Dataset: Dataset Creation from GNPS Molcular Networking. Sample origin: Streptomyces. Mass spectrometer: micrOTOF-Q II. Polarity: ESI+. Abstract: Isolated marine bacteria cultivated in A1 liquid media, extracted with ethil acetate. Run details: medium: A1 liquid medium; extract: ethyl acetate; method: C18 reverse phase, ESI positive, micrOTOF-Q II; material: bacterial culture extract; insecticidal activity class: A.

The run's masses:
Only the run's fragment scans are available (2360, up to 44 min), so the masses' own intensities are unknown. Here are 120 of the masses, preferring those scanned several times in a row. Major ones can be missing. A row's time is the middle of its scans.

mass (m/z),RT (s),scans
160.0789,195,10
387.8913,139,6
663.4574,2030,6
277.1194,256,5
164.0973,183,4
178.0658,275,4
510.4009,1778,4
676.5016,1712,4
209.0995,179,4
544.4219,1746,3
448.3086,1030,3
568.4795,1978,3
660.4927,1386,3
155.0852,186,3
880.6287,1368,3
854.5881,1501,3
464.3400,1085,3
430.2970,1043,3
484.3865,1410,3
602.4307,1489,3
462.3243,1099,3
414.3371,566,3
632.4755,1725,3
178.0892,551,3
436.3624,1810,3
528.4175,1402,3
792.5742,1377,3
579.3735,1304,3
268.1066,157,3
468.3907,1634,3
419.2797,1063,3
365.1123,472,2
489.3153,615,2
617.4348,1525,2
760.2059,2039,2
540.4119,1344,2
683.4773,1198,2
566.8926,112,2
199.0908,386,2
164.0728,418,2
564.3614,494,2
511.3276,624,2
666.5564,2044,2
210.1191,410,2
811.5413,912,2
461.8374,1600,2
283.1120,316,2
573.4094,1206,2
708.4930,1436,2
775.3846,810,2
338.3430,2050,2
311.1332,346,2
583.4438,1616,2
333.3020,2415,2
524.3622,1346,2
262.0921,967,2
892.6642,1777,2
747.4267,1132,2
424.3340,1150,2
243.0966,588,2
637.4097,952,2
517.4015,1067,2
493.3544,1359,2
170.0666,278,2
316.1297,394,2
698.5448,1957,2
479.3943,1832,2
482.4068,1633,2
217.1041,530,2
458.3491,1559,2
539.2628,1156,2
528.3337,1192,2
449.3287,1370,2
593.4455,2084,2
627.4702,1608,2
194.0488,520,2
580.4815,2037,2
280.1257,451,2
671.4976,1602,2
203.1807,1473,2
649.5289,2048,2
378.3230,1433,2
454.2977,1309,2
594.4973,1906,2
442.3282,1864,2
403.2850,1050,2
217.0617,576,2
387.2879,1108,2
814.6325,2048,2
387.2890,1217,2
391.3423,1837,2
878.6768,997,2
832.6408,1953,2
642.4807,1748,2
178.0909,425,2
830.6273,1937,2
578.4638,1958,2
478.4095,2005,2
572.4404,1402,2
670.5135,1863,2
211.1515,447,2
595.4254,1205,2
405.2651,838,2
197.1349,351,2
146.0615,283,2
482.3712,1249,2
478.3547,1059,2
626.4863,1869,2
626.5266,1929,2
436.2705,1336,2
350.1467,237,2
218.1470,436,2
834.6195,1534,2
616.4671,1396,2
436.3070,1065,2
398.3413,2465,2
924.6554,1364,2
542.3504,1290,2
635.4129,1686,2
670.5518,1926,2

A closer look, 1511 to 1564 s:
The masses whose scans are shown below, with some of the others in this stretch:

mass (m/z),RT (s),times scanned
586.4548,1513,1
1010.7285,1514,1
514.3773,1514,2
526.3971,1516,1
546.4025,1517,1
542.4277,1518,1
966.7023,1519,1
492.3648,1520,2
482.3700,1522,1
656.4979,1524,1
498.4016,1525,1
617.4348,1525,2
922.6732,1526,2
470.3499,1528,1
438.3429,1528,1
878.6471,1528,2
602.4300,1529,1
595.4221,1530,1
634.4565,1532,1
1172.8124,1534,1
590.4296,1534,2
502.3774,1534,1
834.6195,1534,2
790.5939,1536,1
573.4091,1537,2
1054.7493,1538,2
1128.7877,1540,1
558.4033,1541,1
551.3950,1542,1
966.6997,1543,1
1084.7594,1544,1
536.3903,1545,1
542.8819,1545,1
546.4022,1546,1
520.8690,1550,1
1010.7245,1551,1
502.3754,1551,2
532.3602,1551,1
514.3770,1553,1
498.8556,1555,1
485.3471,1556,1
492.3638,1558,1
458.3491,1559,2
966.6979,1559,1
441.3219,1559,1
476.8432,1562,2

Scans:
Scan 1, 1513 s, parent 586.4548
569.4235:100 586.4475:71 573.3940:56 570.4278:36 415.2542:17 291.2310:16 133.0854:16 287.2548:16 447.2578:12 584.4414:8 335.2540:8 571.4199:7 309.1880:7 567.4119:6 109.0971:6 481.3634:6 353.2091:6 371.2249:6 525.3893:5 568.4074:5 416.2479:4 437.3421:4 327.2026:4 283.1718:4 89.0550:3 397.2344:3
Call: Ion C29H64NO10+, likely [M+NH4]+ of C29H60O10; structure open. Estimated probability 0.81. Class: Organooxygen compounds.
Ranked candidates for C29H60O10 [M+NH4]+: CCCCCCCCCCCOCCOCCOCCOCCOCCOCCOCCOCCOCCO, p=0.49 | something else, p=0.51
Fragment ions: 133.0854 = C6H13O3+ | 287.2548 = C17H35O3+ | 291.2310 = C19H31O2+ | 309.1880 = C14H29O7+ | 371.2249 = C16H35O9+ | 415.2542 = C18H39O10+ (loss of C11H25N) | 416.2479 = C17H38NO10+ (loss of C12H26) | 569.4235 = C29H61O10+ (loss of NH3)

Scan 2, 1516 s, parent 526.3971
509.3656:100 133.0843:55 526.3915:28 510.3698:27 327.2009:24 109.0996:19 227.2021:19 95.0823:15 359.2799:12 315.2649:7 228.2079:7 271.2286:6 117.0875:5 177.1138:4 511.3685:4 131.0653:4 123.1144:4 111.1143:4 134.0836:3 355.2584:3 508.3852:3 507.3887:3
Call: Best ion formula, uncertain: C26H56NO9+. The call may need more than this one scan. Estimated probability 0.62.
Ranked candidates for C26H52O9 [M+NH4]+: CCCCCCCCCCCCOCCOCCOCCOCCOCCOCCOCC(=O)O, p=0.09 | CCCCCCCCOCCOCCOCCOCCOCCOCCOCC(=O)OC(C)(C)C, p=0.03 | something else, p=0.88
Fragment ions: 109.0996 = C8H13+ | 133.0843 = C6H13O3+ | 227.2021 = C14H27O2+ | 327.2009 = C14H31O8+ (loss of C12H25NO) | 509.3656 = C26H53O9+ (loss of NH3) | 526.3915 = C26H56NO9+ (precursor)

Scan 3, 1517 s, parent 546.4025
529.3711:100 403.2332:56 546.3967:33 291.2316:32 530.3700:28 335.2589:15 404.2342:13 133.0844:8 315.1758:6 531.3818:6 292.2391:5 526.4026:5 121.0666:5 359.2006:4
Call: Ion formula C29H56NO8+; adduct and structure open. Estimated probability 0.92. Class: Benzene and substituted derivatives.
Fragment ions: 291.2316 = C19H31O2+ | 315.1758 = C16H27O6+ | 359.2006 = C18H31O7+ (loss of C11H25NO) | 403.2332 = C20H35O8+ (loss of C9H21N) | 529.3711 = C29H53O8+ (loss of NH3) | 530.3700 = C28H52NO8+ (loss of CH4) | 546.3967 = C29H56NO8+ (precursor)

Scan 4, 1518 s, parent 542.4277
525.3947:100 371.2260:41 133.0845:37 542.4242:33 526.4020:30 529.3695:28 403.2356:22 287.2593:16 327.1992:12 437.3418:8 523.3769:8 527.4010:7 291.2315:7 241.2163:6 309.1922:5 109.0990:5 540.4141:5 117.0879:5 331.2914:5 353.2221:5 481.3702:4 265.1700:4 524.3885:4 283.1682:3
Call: Ion C27H60NO9+, likely [M+NH4]+ of C27H56O9; structure open. Estimated probability 0.72.
Ranked candidates for C27H56O9 [M+NH4]+: CCCCCCCCCCCOCCOCCOCCOCCOCCOCCOCCOCCO, p=0.49 | something else, p=0.51
Fragment ions: 109.0990 = C8H13+ | 133.0845 = C6H13O3+ | 241.2163 = C15H29O2+ | 291.2315 = C19H31O2+ | 327.1992 = C14H31O8+ | 371.2260 = C16H35O9+ (loss of C11H25N) | 437.3418 = C23H49O7+ (loss of C4H11NO2) | 481.3702 = C25H53O8+ (loss of C2H7NO) | 525.3947 = C27H57O9+ (loss of NH3) | 542.4242 = C27H60NO9+ (precursor)

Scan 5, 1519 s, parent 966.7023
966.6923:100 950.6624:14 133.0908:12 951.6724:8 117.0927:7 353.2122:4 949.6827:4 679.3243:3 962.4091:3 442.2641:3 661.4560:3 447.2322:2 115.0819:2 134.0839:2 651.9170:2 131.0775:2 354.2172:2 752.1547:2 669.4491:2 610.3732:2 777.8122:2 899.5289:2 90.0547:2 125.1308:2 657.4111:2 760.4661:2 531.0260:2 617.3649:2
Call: Fragments with one fitting formula: 125.1308 C9H17+, 90.0547 C3H8NO2+.

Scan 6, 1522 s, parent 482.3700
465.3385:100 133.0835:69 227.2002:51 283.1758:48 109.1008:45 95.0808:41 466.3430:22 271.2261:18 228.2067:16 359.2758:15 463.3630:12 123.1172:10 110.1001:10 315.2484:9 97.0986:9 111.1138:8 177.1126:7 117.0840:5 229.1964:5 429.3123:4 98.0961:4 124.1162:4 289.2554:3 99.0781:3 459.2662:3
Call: Losses from the precursor: NH3 to 465.3385. Fragments with one fitting formula: 123.1172 C9H15+.

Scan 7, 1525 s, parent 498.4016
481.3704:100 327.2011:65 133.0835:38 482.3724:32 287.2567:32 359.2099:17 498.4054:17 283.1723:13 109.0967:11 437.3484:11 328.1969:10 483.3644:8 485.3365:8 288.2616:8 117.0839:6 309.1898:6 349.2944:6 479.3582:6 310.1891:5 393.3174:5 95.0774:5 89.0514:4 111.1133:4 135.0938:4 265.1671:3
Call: Ion C25H56NO8+, likely [M+NH4]+ of C25H52O8; structure open. Estimated probability 0.72.
Ranked candidates for C25H52O8 [M+NH4]+: CCCCCCCCCCCOCCOCCOCCOCCOCCOCCOCCO, p=0.49 | something else, p=0.51
Fragment ions: 133.0835 = C6H13O3+ | 283.1723 = C12H27O7+ | 327.2011 = C14H31O8+ (loss of C11H25N) | 328.1969 = C13H30NO8+ (loss of C12H26) | 349.2944 = C19H41O5+ (loss of C6H15NO3) | 393.3174 = C21H45O6+ (loss of C4H11NO2) | 437.3484 = C23H49O7+ (loss of C2H7NO) | 481.3704 = C25H53O8+ (loss of NH3)

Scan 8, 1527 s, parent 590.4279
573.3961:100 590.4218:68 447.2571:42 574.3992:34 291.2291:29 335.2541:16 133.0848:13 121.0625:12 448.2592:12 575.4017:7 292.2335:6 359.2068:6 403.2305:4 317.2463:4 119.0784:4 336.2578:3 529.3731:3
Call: Best ion formula, uncertain: C31H60NO9+. Estimated probability 0.57.
Ranked candidates for C31H56O9 [M+NH4]+: CCCCCCCCCc1ccc(OCCOCCOCCOCCOCCOCCOCCOCCO)cc1, p=0.13 | CCCCCCC(C)(C)c1ccc(OCCOCCOCCOCCOCCOCCOCCOCCO)cc1, p=0.07 | something else, p=0.80
Fragment ions: 121.0625 = C8H9O+ | 291.2291 = C19H31O2+ | 359.2068 = C18H31O7+ | 447.2571 = C22H39O9+ (loss of C9H21N) | 573.3961 = C31H57O9+ (loss of NH3) | 590.4218 = C31H60NO9+ (precursor)

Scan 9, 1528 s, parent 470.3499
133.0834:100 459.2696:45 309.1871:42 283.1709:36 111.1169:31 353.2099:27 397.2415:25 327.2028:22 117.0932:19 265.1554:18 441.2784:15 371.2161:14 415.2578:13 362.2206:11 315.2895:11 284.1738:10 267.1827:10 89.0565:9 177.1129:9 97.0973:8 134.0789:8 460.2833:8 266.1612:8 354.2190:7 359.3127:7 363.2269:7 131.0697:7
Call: Fragments with one fitting formula: 134.0789 C5H12NO3+, 111.1169 C8H15+.

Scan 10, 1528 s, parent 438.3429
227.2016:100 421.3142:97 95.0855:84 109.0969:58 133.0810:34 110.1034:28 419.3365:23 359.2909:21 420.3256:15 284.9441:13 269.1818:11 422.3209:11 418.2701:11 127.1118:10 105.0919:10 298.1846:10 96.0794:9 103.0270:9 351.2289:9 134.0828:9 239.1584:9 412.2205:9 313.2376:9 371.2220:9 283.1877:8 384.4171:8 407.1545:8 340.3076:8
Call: Losses from the precursor: NH3 to 421.3142, H2O to 420.3256. Fragments with one fitting formula: 105.0919 C5H13O2+, 95.0855 C7H11+.

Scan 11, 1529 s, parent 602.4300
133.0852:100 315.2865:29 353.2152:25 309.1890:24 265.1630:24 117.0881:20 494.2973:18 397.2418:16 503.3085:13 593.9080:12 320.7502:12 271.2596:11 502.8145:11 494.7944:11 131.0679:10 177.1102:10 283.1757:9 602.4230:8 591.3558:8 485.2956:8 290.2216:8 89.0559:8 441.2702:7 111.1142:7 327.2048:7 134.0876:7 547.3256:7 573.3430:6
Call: Candidate ion formulas, none certain: C32H60NO9+ 0.19.

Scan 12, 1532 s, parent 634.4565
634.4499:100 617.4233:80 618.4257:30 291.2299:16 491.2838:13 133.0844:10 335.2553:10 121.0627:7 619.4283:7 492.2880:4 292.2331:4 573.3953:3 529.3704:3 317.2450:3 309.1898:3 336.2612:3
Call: [M+NH4]+ of C33H60O10; best candidate, uncertain: Nonoxynol-9, CCCCCCCCCc1ccc(OCCOCCOCCOCCOCCOCCOCCOCCOCCO)cc1. Estimated probability 0.53.
Ranked candidates for C33H60O10 [M+NH4]+: Nonoxynol-9, CCCCCCCCCc1ccc(OCCOCCOCCOCCOCCOCCOCCOCCOCCO)cc1, p=0.53 | CCC(C)CCC(CC)c1ccc(OCCOCCOCCOCCOCCOCCOCCOCCOCCO)cc1, p=0.08 | CCC(C)CC(C)(CC)c1ccc(OCCOCCOCCOCCOCCOCCOCCOCCOCCO)cc1, p=0.07 | CCCCCCC(C)(C)c1ccc(OCCOCCOCCOCCOCCOCCOCCOCCOCCO)cc1, p=0.03 | something else, p=0.29
Fragment ions: 121.0627 = C8H9O+ | 133.0844 = C6H13O3+ | 291.2299 = C19H31O2+ | 335.2553 = C21H35O3+ | 491.2838 = C24H43O10+ (loss of C9H21N) | 573.3953 = C31H57O9+ (loss of C2H7NO) | 617.4233 = C33H61O10+ (loss of NH3) | 634.4499 = C33H64NO10+ (precursor)

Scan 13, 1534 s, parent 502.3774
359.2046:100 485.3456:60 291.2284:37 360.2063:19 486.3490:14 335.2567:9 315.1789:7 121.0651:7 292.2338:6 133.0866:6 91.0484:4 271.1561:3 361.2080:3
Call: Ion C27H52NO7+, likely [M+NH4]+ of C27H48O7; structure open. Estimated probability 0.95.
Ranked candidates for C27H48O7 [M+NH4]+: CCCCCCC(C)(C)c1ccc(OCCOCCOCCOCCOCCOCCO)cc1, p=0.16 | CCCCCCCCCc1ccc(OCCOCCOCCOCCOCCOCCO)cc1, p=0.04 | something else, p=0.80
Fragment ions: 121.0651 = C8H9O+ | 315.1789 = C16H27O6+ (loss of C11H25NO) | 359.2046 = C18H31O7+ (loss of C9H21N) | 485.3456 = C27H49O7+ (loss of NH3)

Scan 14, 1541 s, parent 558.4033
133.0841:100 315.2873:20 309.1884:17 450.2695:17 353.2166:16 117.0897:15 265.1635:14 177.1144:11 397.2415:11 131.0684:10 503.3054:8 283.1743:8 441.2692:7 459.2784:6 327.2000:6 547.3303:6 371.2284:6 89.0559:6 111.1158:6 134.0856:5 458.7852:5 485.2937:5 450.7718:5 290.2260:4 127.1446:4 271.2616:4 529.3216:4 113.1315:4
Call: Candidate ion formulas, none certain: C30H56NO8+ 0.22. Fragments with one fitting formula: 111.1158 C8H15+.

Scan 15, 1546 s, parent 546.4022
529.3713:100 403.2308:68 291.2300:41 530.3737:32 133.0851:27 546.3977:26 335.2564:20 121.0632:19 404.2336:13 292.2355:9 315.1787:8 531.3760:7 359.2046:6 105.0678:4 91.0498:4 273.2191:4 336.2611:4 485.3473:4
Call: Ion C29H56NO8+, likely [M+NH4]+ of C29H52O8; structure open. Estimated probability 0.89. Class: Benzene and substituted derivatives.
Ranked candidates for C29H52O8 [M+NH4]+: CCCCCCC(C)(C)c1ccc(OCCOCCOCCOCCOCCOCCOCCO)cc1, p=0.07 | CCCCCCCCCc1ccc(OCCOCCOCCOCCOCCOCCOCCO)cc1, p=0.05 | something else, p=0.88
Fragment ions: 105.0678 = C8H9+ | 121.0632 = C8H9O+ | 291.2300 = C19H31O2+ | 315.1787 = C16H27O6+ | 359.2046 = C18H31O7+ (loss of C11H25NO) | 403.2308 = C20H35O8+ (loss of C9H21N) | 529.3713 = C29H53O8+ (loss of NH3) | 546.3977 = C29H56NO8+ (precursor)

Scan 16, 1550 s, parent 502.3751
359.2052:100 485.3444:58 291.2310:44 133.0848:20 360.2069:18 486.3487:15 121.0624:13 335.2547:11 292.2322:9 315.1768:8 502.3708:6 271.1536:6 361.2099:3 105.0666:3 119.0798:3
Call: Ion C27H52NO7+, likely [M+NH4]+ of C27H48O7; structure open. Estimated probability 0.95.
Ranked candidates for C27H48O7 [M+NH4]+: CCCCCCC(C)(C)c1ccc(OCCOCCOCCOCCOCCOCCO)cc1, p=0.16 | CCCCCCCCCc1ccc(OCCOCCOCCOCCOCCOCCO)cc1, p=0.04 | something else, p=0.80
Fragment ions: 271.1536 = C14H23O5+ | 315.1768 = C16H27O6+ (loss of C11H25NO) | 359.2052 = C18H31O7+ (loss of C9H21N) | 485.3444 = C27H49O7+ (loss of NH3) | 502.3708 = C27H52NO7+ (precursor)

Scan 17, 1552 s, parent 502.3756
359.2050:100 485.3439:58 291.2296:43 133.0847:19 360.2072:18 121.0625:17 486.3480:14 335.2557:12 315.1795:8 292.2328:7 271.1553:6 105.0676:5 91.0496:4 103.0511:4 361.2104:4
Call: Ion C27H52NO7+, likely [M+NH4]+ of C27H48O7; structure open. Estimated probability 0.95.
Ranked candidates for C27H48O7 [M+NH4]+: CCCCCCC(C)(C)c1ccc(OCCOCCOCCOCCOCCOCCO)cc1, p=0.16 | CCCCCCCCCc1ccc(OCCOCCOCCOCCOCCOCCO)cc1, p=0.04 | something else, p=0.80
Fragment ions: 105.0676 = C8H9+ | 121.0625 = C8H9O+ | 315.1795 = C16H27O6+ (loss of C11H25NO) | 359.2050 = C18H31O7+ (loss of C9H21N) | 485.3439 = C27H49O7+ (loss of NH3)

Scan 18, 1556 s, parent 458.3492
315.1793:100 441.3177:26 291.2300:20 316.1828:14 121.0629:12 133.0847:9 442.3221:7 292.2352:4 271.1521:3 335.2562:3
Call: Ion C25H48NO6+, likely [M+NH4]+ of C25H44O6; structure open. Estimated probability 0.93.
Ranked candidates for C25H44O6 [M+NH4]+: CCCCCCC(C)(C)c1ccc(OCCOCCOCCOCCOCCO)cc1, p=0.26 | CCCCCCCCCc1ccc(OCCOCCOCCOCCOCCO)cc1, p=0.11 | CCCCCC(C)(CC)c1ccc(OCCOCCOCCOCCOCCO)cc1, p=0.04 | something else, p=0.59
Fragment ions: 121.0629 = C8H9O+ | 315.1793 = C16H27O6+ (loss of C9H21N) | 441.3177 = C25H45O6+ (loss of NH3)

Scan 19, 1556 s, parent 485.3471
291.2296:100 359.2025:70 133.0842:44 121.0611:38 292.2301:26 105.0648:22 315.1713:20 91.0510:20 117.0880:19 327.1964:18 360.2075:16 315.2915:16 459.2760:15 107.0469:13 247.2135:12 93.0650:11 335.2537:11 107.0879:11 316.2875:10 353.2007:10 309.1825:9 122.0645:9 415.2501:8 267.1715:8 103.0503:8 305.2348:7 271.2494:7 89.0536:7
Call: Best ion formula, uncertain: C27H49O7+. Another ion of the same compound would help confirm this.

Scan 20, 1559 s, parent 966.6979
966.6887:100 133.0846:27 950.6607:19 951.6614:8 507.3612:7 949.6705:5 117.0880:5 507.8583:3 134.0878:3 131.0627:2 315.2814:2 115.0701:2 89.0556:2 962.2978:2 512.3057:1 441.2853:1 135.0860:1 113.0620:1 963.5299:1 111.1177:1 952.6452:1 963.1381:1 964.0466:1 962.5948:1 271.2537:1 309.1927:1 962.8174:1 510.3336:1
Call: Best ion formula, uncertain: C47H100NO18+. Estimated probability 0.78.
Fragment ions: 133.0846 = C6H13O3+ | 512.3057 = C23H46NO11+ | 949.6705 = C47H97O18+ (loss of NH3) | 950.6607 = C46H96NO18+ (loss of CH4) | 966.6887 = C47H100NO18+ (precursor)

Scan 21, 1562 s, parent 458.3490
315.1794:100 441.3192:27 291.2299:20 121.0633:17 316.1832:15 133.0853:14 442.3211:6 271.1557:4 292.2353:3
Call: Ion C25H48NO6+, likely [M+NH4]+ of C25H44O6; structure open. Estimated probability 0.93.
Ranked candidates for C25H44O6 [M+NH4]+: CCCCCCC(C)(C)c1ccc(OCCOCCOCCOCCOCCO)cc1, p=0.26 | CCCCCCCCCc1ccc(OCCOCCOCCOCCOCCO)cc1, p=0.11 | CCCCCC(C)(CC)c1ccc(OCCOCCOCCOCCOCCO)cc1, p=0.04 | something else, p=0.59
Fragment ions: 121.0633 = C8H9O+ | 315.1794 = C16H27O6+ (loss of C9H21N) | 441.3192 = C25H45O6+ (loss of NH3)

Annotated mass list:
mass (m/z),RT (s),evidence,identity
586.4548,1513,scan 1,probably C29H60O10 [M+NH4]+
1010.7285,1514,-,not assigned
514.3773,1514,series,"likely a PEG-type polymer or detergent, in a series with steps of C2H4O"
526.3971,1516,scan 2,tentatively C26H56NO9+
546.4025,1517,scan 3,C29H56NO8+
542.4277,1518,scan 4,probably C27H56O9 [M+NH4]+
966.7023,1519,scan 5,not assigned
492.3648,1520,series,"likely a PEG-type polymer or detergent, in a series with steps of C2H4O"
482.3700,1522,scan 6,not assigned
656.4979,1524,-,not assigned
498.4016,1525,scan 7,probably C25H52O8 [M+NH4]+
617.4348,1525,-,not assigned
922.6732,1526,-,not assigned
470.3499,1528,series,"likely a PEG-type polymer or detergent, in a series with steps of C2H4O"
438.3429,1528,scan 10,not assigned
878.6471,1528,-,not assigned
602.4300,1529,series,"likely a PEG-type polymer or detergent, in a series with steps of C2H4O"
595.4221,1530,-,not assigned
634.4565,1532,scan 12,"tentatively Nonoxynol-9, C33H60O10 [M+NH4]+, usually a lab contaminant"
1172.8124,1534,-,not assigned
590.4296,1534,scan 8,"tentatively C31H60NO9+, in a PEG-type series, so probably a contaminant"
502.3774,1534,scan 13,"probably C27H48O7 [M+NH4]+, in a PEG-type series, so probably a contaminant"
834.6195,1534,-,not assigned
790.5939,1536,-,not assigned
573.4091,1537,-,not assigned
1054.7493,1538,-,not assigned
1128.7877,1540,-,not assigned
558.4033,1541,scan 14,not assigned
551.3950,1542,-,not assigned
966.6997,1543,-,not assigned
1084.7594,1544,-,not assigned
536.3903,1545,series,"likely a PEG-type polymer or detergent, in a series with steps of C2H4O"
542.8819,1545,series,"likely a PEG-type polymer or detergent, in a series with steps of C2H4O"
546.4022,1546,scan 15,"probably C29H52O8 [M+NH4]+, in a PEG-type series, so probably a contaminant"
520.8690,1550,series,"likely a PEG-type polymer or detergent, in a series with steps of C2H4O"
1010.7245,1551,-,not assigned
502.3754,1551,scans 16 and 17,"probably C27H48O7 [M+NH4]+, in a PEG-type series, so probably a contaminant"
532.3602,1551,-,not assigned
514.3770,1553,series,"likely a PEG-type polymer or detergent, in a series with steps of C2H4O"
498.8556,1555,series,"likely a PEG-type polymer or detergent, in a series with steps of C2H4O"
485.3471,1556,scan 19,tentatively C27H49O7+
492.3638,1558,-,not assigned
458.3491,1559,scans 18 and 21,"probably C25H44O6 [M+NH4]+, in a PEG-type series, so probably a contaminant"
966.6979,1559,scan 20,tentatively C47H100NO18+
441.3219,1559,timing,"probably [M+H]+ of the molecule that gives 458.3491 (C25H44O6), in a PEG-type series, so probably a contaminant"
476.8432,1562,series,"likely a PEG-type polymer or detergent, in a series with steps of C2H4O"

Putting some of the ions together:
- At 1559 s, 2 masses probably come from one molecule, C25H44O6, in a PEG-type series, so probably a contaminant: 458.3491 [M+NH4]+ and 441.3219 [M+H]+.